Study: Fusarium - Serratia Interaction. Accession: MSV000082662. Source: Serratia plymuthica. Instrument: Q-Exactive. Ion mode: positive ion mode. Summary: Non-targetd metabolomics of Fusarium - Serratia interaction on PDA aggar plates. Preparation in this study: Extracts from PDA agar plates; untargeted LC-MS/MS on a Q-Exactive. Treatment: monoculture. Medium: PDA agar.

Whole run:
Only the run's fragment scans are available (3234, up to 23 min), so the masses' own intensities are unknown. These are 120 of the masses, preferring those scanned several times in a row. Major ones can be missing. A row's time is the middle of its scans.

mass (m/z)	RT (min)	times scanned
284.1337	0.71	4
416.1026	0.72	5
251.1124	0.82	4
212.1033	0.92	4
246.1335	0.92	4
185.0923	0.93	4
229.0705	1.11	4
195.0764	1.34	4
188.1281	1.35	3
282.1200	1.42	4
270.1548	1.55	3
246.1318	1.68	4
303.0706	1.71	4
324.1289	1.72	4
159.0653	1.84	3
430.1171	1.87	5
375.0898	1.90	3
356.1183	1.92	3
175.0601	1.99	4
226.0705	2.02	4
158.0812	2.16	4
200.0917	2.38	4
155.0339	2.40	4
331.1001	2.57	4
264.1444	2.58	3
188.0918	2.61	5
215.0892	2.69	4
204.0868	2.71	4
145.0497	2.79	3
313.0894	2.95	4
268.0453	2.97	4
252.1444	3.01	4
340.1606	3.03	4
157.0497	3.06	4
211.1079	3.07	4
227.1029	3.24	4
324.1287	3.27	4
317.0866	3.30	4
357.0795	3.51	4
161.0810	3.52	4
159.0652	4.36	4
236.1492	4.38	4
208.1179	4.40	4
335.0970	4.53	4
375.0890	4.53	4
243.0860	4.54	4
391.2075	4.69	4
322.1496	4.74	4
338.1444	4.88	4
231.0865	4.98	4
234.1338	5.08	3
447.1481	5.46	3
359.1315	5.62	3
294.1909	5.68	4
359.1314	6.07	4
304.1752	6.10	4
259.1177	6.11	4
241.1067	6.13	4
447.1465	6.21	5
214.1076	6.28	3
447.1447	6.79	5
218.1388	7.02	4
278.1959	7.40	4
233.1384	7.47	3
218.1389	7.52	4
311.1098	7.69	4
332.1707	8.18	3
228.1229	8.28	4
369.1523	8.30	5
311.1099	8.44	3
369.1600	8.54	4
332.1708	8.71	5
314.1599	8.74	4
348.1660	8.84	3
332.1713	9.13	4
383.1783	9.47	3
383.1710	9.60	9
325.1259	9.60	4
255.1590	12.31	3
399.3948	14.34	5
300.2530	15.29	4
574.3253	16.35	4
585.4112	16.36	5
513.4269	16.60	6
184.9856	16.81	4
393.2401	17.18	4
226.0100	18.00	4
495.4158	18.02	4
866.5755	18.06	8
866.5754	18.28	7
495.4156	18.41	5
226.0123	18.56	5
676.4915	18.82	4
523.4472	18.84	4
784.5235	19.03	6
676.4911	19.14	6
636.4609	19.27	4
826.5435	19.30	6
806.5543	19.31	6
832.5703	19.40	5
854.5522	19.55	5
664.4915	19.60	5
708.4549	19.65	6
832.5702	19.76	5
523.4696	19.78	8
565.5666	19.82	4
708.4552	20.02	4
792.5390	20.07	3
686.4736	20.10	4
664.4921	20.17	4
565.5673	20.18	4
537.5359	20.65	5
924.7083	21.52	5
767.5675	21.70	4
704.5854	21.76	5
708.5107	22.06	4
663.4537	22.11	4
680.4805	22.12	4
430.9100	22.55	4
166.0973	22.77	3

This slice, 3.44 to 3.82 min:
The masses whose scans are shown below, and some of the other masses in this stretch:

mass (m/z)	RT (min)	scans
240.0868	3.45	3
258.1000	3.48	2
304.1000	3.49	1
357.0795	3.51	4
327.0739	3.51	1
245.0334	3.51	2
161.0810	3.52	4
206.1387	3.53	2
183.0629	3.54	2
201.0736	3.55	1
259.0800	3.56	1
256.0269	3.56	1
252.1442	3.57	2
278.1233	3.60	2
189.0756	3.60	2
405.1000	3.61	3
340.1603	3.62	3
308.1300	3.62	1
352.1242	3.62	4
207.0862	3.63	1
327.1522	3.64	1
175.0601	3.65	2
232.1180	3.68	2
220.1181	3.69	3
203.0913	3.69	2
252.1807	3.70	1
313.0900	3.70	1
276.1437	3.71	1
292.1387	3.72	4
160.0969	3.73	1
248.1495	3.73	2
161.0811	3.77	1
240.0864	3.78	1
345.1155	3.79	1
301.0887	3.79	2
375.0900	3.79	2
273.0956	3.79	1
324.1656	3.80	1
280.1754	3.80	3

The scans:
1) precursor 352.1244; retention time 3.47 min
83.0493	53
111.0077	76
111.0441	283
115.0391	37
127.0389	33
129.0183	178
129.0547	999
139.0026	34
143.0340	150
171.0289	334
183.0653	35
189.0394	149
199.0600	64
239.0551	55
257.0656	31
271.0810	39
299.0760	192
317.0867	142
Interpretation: Ion C13H22NO10+, likely [M+NH4]+ of C13H18O10; structure open. (p = 0.99).
Peak formulas, by exact mass: m/z 83.0493 C5H7O+ | m/z 111.0077 C5H3O3+ | m/z 111.0441 C6H7O2+ | m/z 129.0183 C5H5O4+ | m/z 129.0547 C6H9O3+ | m/z 143.0340 C6H7O4+ | m/z 171.0289 C7H7O5+ | m/z 189.0394 C7H9O6+ | m/z 199.0600 C9H11O5+ | m/z 239.0551 C11H11O6+ | m/z 299.0760 C13H15O8+ | m/z 317.0867 C13H17O9+

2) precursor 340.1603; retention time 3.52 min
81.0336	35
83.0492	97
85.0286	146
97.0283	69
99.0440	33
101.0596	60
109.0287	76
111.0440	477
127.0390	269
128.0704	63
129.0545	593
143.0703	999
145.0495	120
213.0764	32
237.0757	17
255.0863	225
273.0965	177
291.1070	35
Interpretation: Ion C13H26NO9+, likely [M+NH4]+ of C13H22O9; structure open. (p = 0.96).
Peak formulas, by exact mass: m/z 83.0492 C5H7O+ | m/z 85.0286 C4H5O2+ | m/z 97.0283 C5H5O2+ | m/z 101.0596 C5H9O2+ | m/z 109.0287 C6H5O2+ | m/z 111.0440 C6H7O2+ | m/z 127.0390 C6H7O3+ | m/z 129.0545 C6H9O3+ | m/z 143.0703 C7H11O3+ | m/z 145.0495 C6H9O4+ | m/z 255.0863 C12H15O6+ | m/z 273.0965 C12H17O7+

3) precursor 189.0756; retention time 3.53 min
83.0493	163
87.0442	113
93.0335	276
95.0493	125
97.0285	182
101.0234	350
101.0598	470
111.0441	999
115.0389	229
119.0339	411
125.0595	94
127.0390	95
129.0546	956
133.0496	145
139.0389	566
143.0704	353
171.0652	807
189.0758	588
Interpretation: The ion is C8H13O5+. (p = 1.00).
Peak formulas, by exact mass: m/z 83.0493 C5H7O+ | m/z 87.0442 C4H7O2+ | m/z 93.0335 C6H5O+ | m/z 95.0493 C6H7O+ | m/z 97.0285 C5H5O2+ | m/z 101.0234 C4H5O3+ | m/z 101.0598 C5H9O2+ | m/z 111.0441 C6H7O2+ | m/z 115.0389 C5H7O3+ | m/z 119.0339 C4H7O4+ | m/z 125.0595 C7H9O2+ | m/z 127.0390 C6H7O3+ | m/z 129.0546 C6H9O3+ | m/z 133.0496 C5H9O4+ | m/z 139.0389 C7H7O3+ | m/z 143.0704 C7H11O3+ | m/z 171.0652 C8H11O4+ | m/z 189.0758 precursor

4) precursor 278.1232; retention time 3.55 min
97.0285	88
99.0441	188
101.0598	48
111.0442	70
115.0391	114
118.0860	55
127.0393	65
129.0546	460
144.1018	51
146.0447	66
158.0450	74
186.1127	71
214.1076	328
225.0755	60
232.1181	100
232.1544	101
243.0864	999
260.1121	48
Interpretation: The ion is C11H20NO7+. (p = 0.99).
Peak formulas, by exact mass: m/z 97.0285 C5H5O2+ | m/z 99.0441 C5H7O2+ | m/z 101.0598 C5H9O2+ | m/z 111.0442 C6H7O2+ | m/z 115.0391 C5H7O3+ | m/z 118.0860 C5H12NO2+ | m/z 127.0393 C6H7O3+ | m/z 129.0546 C6H9O3+ | m/z 144.1018 C7H14NO2+ | m/z 146.0447 C5H8NO4+ | m/z 158.0450 C6H8NO4+ | m/z 186.1127 C9H16NO3+ | m/z 214.1076 C10H16NO4+ | m/z 225.0755 C11H13O5+ | m/z 232.1181 C10H18NO5+ | m/z 243.0864 C11H15O6+ | m/z 260.1121 C11H18NO6+

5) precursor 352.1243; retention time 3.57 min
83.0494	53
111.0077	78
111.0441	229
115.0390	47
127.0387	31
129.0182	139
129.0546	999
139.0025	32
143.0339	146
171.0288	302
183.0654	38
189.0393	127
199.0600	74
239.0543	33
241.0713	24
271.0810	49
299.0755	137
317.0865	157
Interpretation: The ion is C13H22NO10+. (p = 0.99).
Peak formulas, by exact mass: m/z 83.0494 C5H7O+ | m/z 111.0077 C5H3O3+ | m/z 111.0441 C6H7O2+ | m/z 115.0390 C5H7O3+ | m/z 129.0182 C5H5O4+ | m/z 129.0546 C6H9O3+ | m/z 143.0339 C6H7O4+ | m/z 171.0288 C7H7O5+ | m/z 189.0393 C7H9O6+ | m/z 199.0600 C9H11O5+ | m/z 271.0810 C12H15O7+ | m/z 299.0755 C13H15O8+ | m/z 317.0865 C13H17O9+

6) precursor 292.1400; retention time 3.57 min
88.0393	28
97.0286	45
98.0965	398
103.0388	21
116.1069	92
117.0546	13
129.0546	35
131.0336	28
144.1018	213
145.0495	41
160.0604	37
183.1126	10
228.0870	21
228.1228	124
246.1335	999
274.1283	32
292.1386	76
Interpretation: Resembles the [M+H]+ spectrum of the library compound (CCC(C)C(NC(C)C(O)O)C(=O)O, m/z 206.1387); the precursor differs by +C3H2O3. So [M+H]+ of C12H21NO7. Treat the relationship as a lead only.
Peak formulas, by exact mass: m/z 88.0393 C3H6NO2+ | m/z 98.0965 C6H12N+ | m/z 116.1069 C6H14NO+ | m/z 144.1018 C7H14NO2+ | m/z 160.0604 C6H10NO4+ | m/z 228.1228 C11H18NO4+ | m/z 246.1335 C11H20NO5+ | m/z 274.1283 C12H20NO6+ | m/z 292.1386 precursor

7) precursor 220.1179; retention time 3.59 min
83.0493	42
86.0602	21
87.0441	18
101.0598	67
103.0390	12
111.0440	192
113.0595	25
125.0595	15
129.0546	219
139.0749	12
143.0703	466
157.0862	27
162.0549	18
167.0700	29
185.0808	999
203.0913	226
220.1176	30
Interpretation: The ion is C9H18NO5+. (p = 1.00).
Peak formulas, by exact mass: m/z 83.0493 C5H7O+ | m/z 101.0598 C5H9O2+ | m/z 111.0440 C6H7O2+ | m/z 129.0546 C6H9O3+ | m/z 143.0703 C7H11O3+ | m/z 185.0808 C9H13O4+ | m/z 203.0913 C9H15O5+ | m/z 220.1176 precursor

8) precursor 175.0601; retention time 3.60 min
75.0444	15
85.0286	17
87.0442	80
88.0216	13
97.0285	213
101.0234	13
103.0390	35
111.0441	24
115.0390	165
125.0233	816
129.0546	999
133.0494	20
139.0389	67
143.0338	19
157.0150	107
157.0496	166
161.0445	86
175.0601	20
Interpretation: The ion is C7H11O5+. (p = 1.00).
Peak formulas, by exact mass: m/z 87.0442 C4H7O2+ | m/z 97.0285 C5H5O2+ | m/z 115.0390 C5H7O3+ | m/z 125.0233 C6H5O3+ | m/z 129.0546 C6H9O3+ | m/z 139.0389 C7H7O3+ | m/z 157.0496 C7H9O4+ | m/z 161.0445 C6H9O5+ | m/z 175.0601 precursor

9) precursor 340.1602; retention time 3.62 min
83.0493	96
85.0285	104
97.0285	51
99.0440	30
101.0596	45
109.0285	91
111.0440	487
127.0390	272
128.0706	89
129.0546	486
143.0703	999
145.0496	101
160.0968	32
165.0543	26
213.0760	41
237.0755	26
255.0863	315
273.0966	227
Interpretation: Ion C13H26NO9+, likely [M+NH4]+ of C13H22O9; structure open. (p = 0.96).
Peak formulas, by exact mass: m/z 83.0493 C5H7O+ | m/z 85.0285 C4H5O2+ | m/z 97.0285 C5H5O2+ | m/z 101.0596 C5H9O2+ | m/z 109.0285 C6H5O2+ | m/z 111.0440 C6H7O2+ | m/z 127.0390 C6H7O3+ | m/z 129.0546 C6H9O3+ | m/z 143.0703 C7H11O3+ | m/z 145.0496 C6H9O4+ | m/z 213.0760 C10H13O5+ | m/z 255.0863 C12H15O6+ | m/z 273.0966 C12H17O7+

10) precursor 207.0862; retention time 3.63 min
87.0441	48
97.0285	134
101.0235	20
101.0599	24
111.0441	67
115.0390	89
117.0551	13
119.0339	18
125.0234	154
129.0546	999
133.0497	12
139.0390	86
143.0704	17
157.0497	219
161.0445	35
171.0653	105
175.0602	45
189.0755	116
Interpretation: The ion is C8H15O6+. (p = 1.00).
Peak formulas, by exact mass: m/z 87.0441 C4H7O2+ | m/z 97.0285 C5H5O2+ | m/z 111.0441 C6H7O2+ | m/z 115.0390 C5H7O3+ | m/z 125.0234 C6H5O3+ | m/z 129.0546 C6H9O3+ | m/z 139.0390 C7H7O3+ | m/z 157.0497 C7H9O4+ | m/z 171.0653 C8H11O4+ | m/z 175.0602 C7H11O5+ | m/z 189.0755 C8H13O5+

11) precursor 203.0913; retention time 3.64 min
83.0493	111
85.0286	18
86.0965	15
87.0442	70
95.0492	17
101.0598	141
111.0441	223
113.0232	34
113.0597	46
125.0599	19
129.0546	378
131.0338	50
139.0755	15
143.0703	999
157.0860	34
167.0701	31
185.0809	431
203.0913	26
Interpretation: The ion is C9H15O5+. (p = 1.00).
Peak formulas, by exact mass: m/z 83.0493 C5H7O+ | m/z 87.0442 C4H7O2+ | m/z 101.0598 C5H9O2+ | m/z 111.0441 C6H7O2+ | m/z 113.0597 C6H9O2+ | m/z 129.0546 C6H9O3+ | m/z 131.0338 C5H7O4+ | m/z 143.0703 C7H11O3+ | m/z 185.0809 C9H13O4+ | m/z 203.0913 precursor

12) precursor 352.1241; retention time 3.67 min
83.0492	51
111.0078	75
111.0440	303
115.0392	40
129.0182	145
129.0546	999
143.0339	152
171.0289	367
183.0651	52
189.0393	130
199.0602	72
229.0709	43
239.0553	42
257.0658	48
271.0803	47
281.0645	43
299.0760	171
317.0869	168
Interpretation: The ion is C13H22NO10+. (p = 0.99).
Peak formulas, by exact mass: m/z 83.0492 C5H7O+ | m/z 111.0078 C5H3O3+ | m/z 111.0440 C6H7O2+ | m/z 115.0392 C5H7O3+ | m/z 129.0182 C5H5O4+ | m/z 129.0546 C6H9O3+ | m/z 143.0339 C6H7O4+ | m/z 171.0289 C7H7O5+ | m/z 183.0651 C9H11O4+ | m/z 189.0393 C7H9O6+ | m/z 199.0602 C9H11O5+ | m/z 229.0709 C10H13O6+ | m/z 239.0553 C11H11O6+ | m/z 257.0658 C11H13O7+ | m/z 271.0803 C12H15O7+ | m/z 281.0645 C13H13O7+ | m/z 299.0760 C13H15O8+ | m/z 317.0869 C13H17O9+

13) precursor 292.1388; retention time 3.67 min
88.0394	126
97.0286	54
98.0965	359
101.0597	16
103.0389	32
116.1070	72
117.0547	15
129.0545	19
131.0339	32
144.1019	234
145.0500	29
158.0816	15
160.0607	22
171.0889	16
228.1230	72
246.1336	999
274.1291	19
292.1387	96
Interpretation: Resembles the [M+H]+ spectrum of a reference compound (CCC(C)C(NC(C)C(O)O)C(=O)O, m/z 206.1387); the precursor differs by +C3H2O3. Formula C12H21NO7, [M+H]+. The formula is firmer than the structure.
Peak formulas, by exact mass: m/z 88.0394 C3H6NO2+ | m/z 98.0965 C6H12N+ | m/z 116.1070 C6H14NO+ | m/z 144.1019 C7H14NO2+ | m/z 160.0607 C6H10NO4+ | m/z 228.1230 C11H18NO4+ | m/z 246.1336 C11H20NO5+ | m/z 274.1291 C12H20NO6+ | m/z 292.1387 precursor

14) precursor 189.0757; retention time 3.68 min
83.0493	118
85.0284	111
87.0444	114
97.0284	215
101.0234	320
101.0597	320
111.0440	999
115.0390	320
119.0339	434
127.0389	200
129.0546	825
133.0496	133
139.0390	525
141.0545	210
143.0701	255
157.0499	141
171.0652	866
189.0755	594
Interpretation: The ion is C8H13O5+. (p = 1.00).
Peak formulas, by exact mass: m/z 83.0493 C5H7O+ | m/z 85.0284 C4H5O2+ | m/z 87.0444 C4H7O2+ | m/z 97.0284 C5H5O2+ | m/z 101.0234 C4H5O3+ | m/z 101.0597 C5H9O2+ | m/z 111.0440 C6H7O2+ | m/z 115.0390 C5H7O3+ | m/z 119.0339 C4H7O4+ | m/z 127.0389 C6H7O3+ | m/z 129.0546 C6H9O3+ | m/z 133.0496 C5H9O4+ | m/z 139.0390 C7H7O3+ | m/z 141.0545 C7H9O3+ | m/z 143.0701 C7H11O3+ | m/z 157.0499 C7H9O4+ | m/z 171.0652 C8H11O4+ | m/z 189.0755 precursor

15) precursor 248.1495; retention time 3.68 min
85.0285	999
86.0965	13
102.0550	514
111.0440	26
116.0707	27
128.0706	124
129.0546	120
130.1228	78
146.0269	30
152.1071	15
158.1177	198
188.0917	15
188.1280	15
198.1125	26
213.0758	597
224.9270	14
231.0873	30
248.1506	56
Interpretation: Ion C11H22NO5+, likely [M+H]+ of C11H21NO5; structure open. (p = 0.72).
Peak formulas, by exact mass: m/z 85.0285 C4H5O2+ | m/z 102.0550 C4H8NO2+ | m/z 128.0706 C6H10NO2+ | m/z 129.0546 C6H9O3+ | m/z 130.1228 C7H16NO+ | m/z 158.1177 C8H16NO2+ | m/z 248.1506 precursor

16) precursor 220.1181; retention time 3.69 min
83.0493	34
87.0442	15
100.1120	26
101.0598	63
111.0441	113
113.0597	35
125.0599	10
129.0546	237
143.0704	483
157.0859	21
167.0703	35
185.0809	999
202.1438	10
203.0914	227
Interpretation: The ion is C9H18NO5+. (p = 1.00).
Peak formulas, by exact mass: m/z 101.0598 C5H9O2+ | m/z 111.0441 C6H7O2+ | m/z 129.0546 C6H9O3+ | m/z 143.0704 C7H11O3+ | m/z 185.0809 C9H13O4+ | m/z 203.0914 C9H15O5+

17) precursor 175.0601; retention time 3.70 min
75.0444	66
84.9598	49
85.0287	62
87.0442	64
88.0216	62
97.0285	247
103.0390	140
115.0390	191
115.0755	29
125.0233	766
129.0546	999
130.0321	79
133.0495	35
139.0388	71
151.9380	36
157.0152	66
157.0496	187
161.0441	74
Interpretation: The ion is C7H11O5+. (p = 1.00).
Peak formulas, by exact mass: m/z 75.0444 C3H7O2+ | m/z 85.0287 C4H5O2+ | m/z 87.0442 C4H7O2+ | m/z 97.0285 C5H5O2+ | m/z 103.0390 C4H7O3+ | m/z 115.0390 C5H7O3+ | m/z 125.0233 C6H5O3+ | m/z 129.0546 C6H9O3+ | m/z 139.0388 C7H7O3+ | m/z 157.0496 C7H9O4+ | m/z 161.0441 C6H9O5+

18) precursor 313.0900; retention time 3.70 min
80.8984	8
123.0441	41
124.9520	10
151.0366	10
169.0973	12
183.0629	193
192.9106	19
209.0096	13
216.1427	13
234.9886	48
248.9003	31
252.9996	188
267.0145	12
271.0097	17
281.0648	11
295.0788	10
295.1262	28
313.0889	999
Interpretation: Best ion formula, uncertain: C12H18NaO8+. Another ion of the same compound would help confirm this.

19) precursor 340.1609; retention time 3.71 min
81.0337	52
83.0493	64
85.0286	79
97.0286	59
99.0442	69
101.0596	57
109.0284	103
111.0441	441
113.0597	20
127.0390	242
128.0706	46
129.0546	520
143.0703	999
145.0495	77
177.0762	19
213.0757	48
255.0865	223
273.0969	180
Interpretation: Ion C13H26NO9+, likely [M+NH4]+ of C13H22O9; structure open. (p = 0.96).
Peak formulas, by exact mass: m/z 81.0337 C5H5O+ | m/z 83.0493 C5H7O+ | m/z 85.0286 C4H5O2+ | m/z 97.0286 C5H5O2+ | m/z 99.0442 C5H7O2+ | m/z 101.0596 C5H9O2+ | m/z 109.0284 C6H5O2+ | m/z 111.0441 C6H7O2+ | m/z 127.0390 C6H7O3+ | m/z 129.0546 C6H9O3+ | m/z 143.0703 C7H11O3+ | m/z 145.0495 C6H9O4+ | m/z 213.0757 C10H13O5+ | m/z 255.0865 C12H15O6+ | m/z 273.0969 C12H17O7+

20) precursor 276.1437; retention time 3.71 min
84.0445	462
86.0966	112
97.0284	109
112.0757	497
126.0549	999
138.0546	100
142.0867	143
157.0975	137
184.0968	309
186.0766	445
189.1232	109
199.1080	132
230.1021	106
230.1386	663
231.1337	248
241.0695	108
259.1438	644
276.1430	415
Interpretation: Best ion formula, uncertain: C12H22NO6+. (p = 0.58).
Peak formulas, by exact mass: m/z 84.0445 C4H6NO+ | m/z 86.0966 C5H12N+ | m/z 97.0284 C5H5O2+ | m/z 112.0757 C6H10NO+ | m/z 126.0549 C6H8NO2+ | m/z 138.0546 C7H8NO2+ | m/z 142.0867 C7H12NO2+ | m/z 184.0968 C9H14NO3+ | m/z 186.0766 C8H12NO4+ | m/z 230.1021 C10H16NO5+ | m/z 230.1386 C11H20NO4+ | m/z 276.1430 precursor

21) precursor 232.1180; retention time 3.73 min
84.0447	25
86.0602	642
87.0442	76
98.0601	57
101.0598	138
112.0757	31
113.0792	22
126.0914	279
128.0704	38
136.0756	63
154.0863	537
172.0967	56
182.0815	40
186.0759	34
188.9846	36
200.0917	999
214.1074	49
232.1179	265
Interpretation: Ion C10H18NO5+, likely [M+H]+ of C10H17NO5; structure open. (p = 0.98). Class: Carboxylic acids and derivatives.
Peak formulas, by exact mass: m/z 86.0602 C4H8NO+ | m/z 87.0442 C4H7O2+ | m/z 98.0601 C5H8NO+ | m/z 101.0598 C5H9O2+ | m/z 126.0914 C7H12NO+ | m/z 136.0756 C8H10NO+ | m/z 154.0863 C8H12NO2+ | m/z 172.0967 C8H14NO3+ | m/z 200.0917 C9H14NO4+ | m/z 214.1074 C10H16NO4+ | m/z 232.1179 precursor

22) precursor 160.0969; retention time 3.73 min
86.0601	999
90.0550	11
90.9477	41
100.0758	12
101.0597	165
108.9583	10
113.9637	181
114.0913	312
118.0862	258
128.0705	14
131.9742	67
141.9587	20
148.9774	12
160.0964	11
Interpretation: [M+H]+ of C7H13NO3. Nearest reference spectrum C2:0 N-Acyl 5-aminovaleric acid, CC(=O)NCCCCC(=O)O; the fit is partial, so an isomer is as likely. Class: Lipids and lipid-like molecules / Fatty Acyls.
Peak formulas, by exact mass: m/z 86.0601 C4H8NO+ | m/z 100.0758 C5H10NO+ | m/z 101.0597 C5H9O2+ | m/z 118.0862 C5H12NO2+ | m/z 128.0705 C6H10NO2+ | m/z 160.0964 precursor

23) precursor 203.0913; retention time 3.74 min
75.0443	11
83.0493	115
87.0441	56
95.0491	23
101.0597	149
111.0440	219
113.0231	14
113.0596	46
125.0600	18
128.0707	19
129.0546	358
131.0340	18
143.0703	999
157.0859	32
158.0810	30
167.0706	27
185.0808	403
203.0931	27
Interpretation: The ion is C9H15O5+. (p = 1.00).
Peak formulas, by exact mass: m/z 83.0493 C5H7O+ | m/z 87.0441 C4H7O2+ | m/z 101.0597 C5H9O2+ | m/z 111.0440 C6H7O2+ | m/z 113.0596 C6H9O2+ | m/z 129.0546 C6H9O3+ | m/z 143.0703 C7H11O3+ | m/z 185.0808 C9H13O4+ | m/z 203.0931 precursor

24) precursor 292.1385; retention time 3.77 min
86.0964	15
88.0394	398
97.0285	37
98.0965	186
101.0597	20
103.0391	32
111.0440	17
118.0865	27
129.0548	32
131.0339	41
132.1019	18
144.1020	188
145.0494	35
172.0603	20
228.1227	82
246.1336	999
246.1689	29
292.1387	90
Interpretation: Ion C12H22NO7+, likely [M+H]+ of C12H21NO7; structure open. (p = 0.95). Class: Carboxylic acids and derivatives.
Peak formulas, by exact mass: m/z 88.0394 C3H6NO2+ | m/z 98.0965 C6H12N+ | m/z 131.0339 C5H7O4+ | m/z 144.1020 C7H14NO2+ | m/z 228.1227 C11H18NO4+ | m/z 246.1336 C11H20NO5+ | m/z 292.1387 precursor

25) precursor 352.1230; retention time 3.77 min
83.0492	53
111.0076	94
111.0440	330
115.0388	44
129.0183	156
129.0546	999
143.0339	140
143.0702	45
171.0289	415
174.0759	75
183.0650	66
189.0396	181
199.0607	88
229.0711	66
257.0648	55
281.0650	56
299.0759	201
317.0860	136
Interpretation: Ion C13H22NO10+, likely [M+NH4]+ of C13H18O10; structure open. (p = 0.99).
Peak formulas, by exact mass: m/z 83.0492 C5H7O+ | m/z 111.0076 C5H3O3+ | m/z 111.0440 C6H7O2+ | m/z 115.0388 C5H7O3+ | m/z 129.0183 C5H5O4+ | m/z 129.0546 C6H9O3+ | m/z 143.0339 C6H7O4+ | m/z 143.0702 C7H11O3+ | m/z 171.0289 C7H7O5+ | m/z 174.0759 C7H12NO4+ | m/z 183.0650 C9H11O4+ | m/z 189.0396 C7H9O6+ | m/z 199.0607 C9H11O5+ | m/z 229.0711 C10H13O6+ | m/z 257.0648 C11H13O7+ | m/z 281.0650 C13H13O7+ | m/z 299.0759 C13H15O8+ | m/z 317.0860 C13H17O9+

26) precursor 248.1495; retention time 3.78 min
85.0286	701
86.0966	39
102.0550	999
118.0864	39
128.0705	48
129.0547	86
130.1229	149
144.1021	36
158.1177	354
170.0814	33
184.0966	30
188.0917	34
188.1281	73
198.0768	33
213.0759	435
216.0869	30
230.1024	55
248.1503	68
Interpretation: acylcarnitine; CAR 4:0;O; C11H21NO5; [M+H]+. Only the carbons, unsaturation and extra oxygens of the chain are known.
Peak formulas, by exact mass: m/z 85.0286 C4H5O2+ | m/z 102.0550 C4H8NO2+ | m/z 128.0705 C6H10NO2+ | m/z 129.0547 C6H9O3+ | m/z 130.1229 C7H16NO+ | m/z 158.1177 C8H16NO2+ | m/z 188.1281 C9H18NO3+ | m/z 248.1503 precursor

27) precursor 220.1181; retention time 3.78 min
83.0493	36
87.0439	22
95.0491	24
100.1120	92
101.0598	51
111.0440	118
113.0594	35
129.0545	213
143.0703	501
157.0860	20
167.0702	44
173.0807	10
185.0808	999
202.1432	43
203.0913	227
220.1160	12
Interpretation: The ion is C9H18NO5+. (p = 1.00).
Peak formulas, by exact mass: m/z 101.0598 C5H9O2+ | m/z 111.0440 C6H7O2+ | m/z 129.0545 C6H9O3+ | m/z 143.0703 C7H11O3+ | m/z 167.0702 C9H11O3+ | m/z 185.0808 C9H13O4+ | m/z 203.0913 C9H15O5+ | m/z 220.1160 precursor

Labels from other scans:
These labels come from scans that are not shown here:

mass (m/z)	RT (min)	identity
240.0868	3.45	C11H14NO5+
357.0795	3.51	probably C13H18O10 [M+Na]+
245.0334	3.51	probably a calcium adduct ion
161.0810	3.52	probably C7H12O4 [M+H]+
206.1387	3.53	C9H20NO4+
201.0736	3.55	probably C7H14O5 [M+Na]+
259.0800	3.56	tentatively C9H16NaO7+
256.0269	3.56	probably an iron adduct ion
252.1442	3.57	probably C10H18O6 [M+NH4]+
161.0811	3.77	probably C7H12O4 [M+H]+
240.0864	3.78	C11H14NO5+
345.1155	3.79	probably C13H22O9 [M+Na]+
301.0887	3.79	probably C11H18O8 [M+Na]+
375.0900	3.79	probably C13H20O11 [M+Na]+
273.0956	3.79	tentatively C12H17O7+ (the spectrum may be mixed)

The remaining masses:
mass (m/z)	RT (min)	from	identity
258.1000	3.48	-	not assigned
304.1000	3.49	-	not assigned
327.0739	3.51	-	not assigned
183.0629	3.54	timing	probably [M+Na]+ of the molecule that gives 161.0810 (C7H12O4)
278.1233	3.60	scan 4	C11H20NO7+
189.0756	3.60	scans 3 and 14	C8H13O5+
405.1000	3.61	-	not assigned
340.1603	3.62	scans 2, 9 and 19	probably C13H22O9 [M+NH4]+
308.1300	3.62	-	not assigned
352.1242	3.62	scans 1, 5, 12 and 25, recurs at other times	probably C13H18O10 [M+NH4]+ (perhaps background, or a peak's tail)
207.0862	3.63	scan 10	C8H15O6+
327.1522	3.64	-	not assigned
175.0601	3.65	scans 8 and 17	C7H11O5+
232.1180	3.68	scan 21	probably C10H17NO5 [M+H]+
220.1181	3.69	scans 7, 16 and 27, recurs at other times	C9H18NO5+ (perhaps background, or a peak's tail)
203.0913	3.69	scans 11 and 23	C9H15O5+
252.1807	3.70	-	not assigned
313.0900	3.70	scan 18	tentatively C12H18NaO8+
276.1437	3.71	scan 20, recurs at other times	tentatively C12H22NO6+ (perhaps background, or a peak's tail)
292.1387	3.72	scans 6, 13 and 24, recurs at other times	probably C12H21NO7 [M+H]+ (perhaps background, or a peak's tail)
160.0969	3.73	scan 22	tentatively C2:0 N-Acyl 5-aminovaleric acid or an isomer, C7H13NO3 [M+H]+
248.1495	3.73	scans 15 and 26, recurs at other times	CAR 4:0;O, C11H21NO5 [M+H]+ (perhaps background, or a peak's tail)
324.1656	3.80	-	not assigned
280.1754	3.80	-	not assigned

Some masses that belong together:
- At 3.52 min, 2 masses probably come from one molecule, C7H12O4: 161.0810 [M+H]+ and 183.0629 [M+Na]+.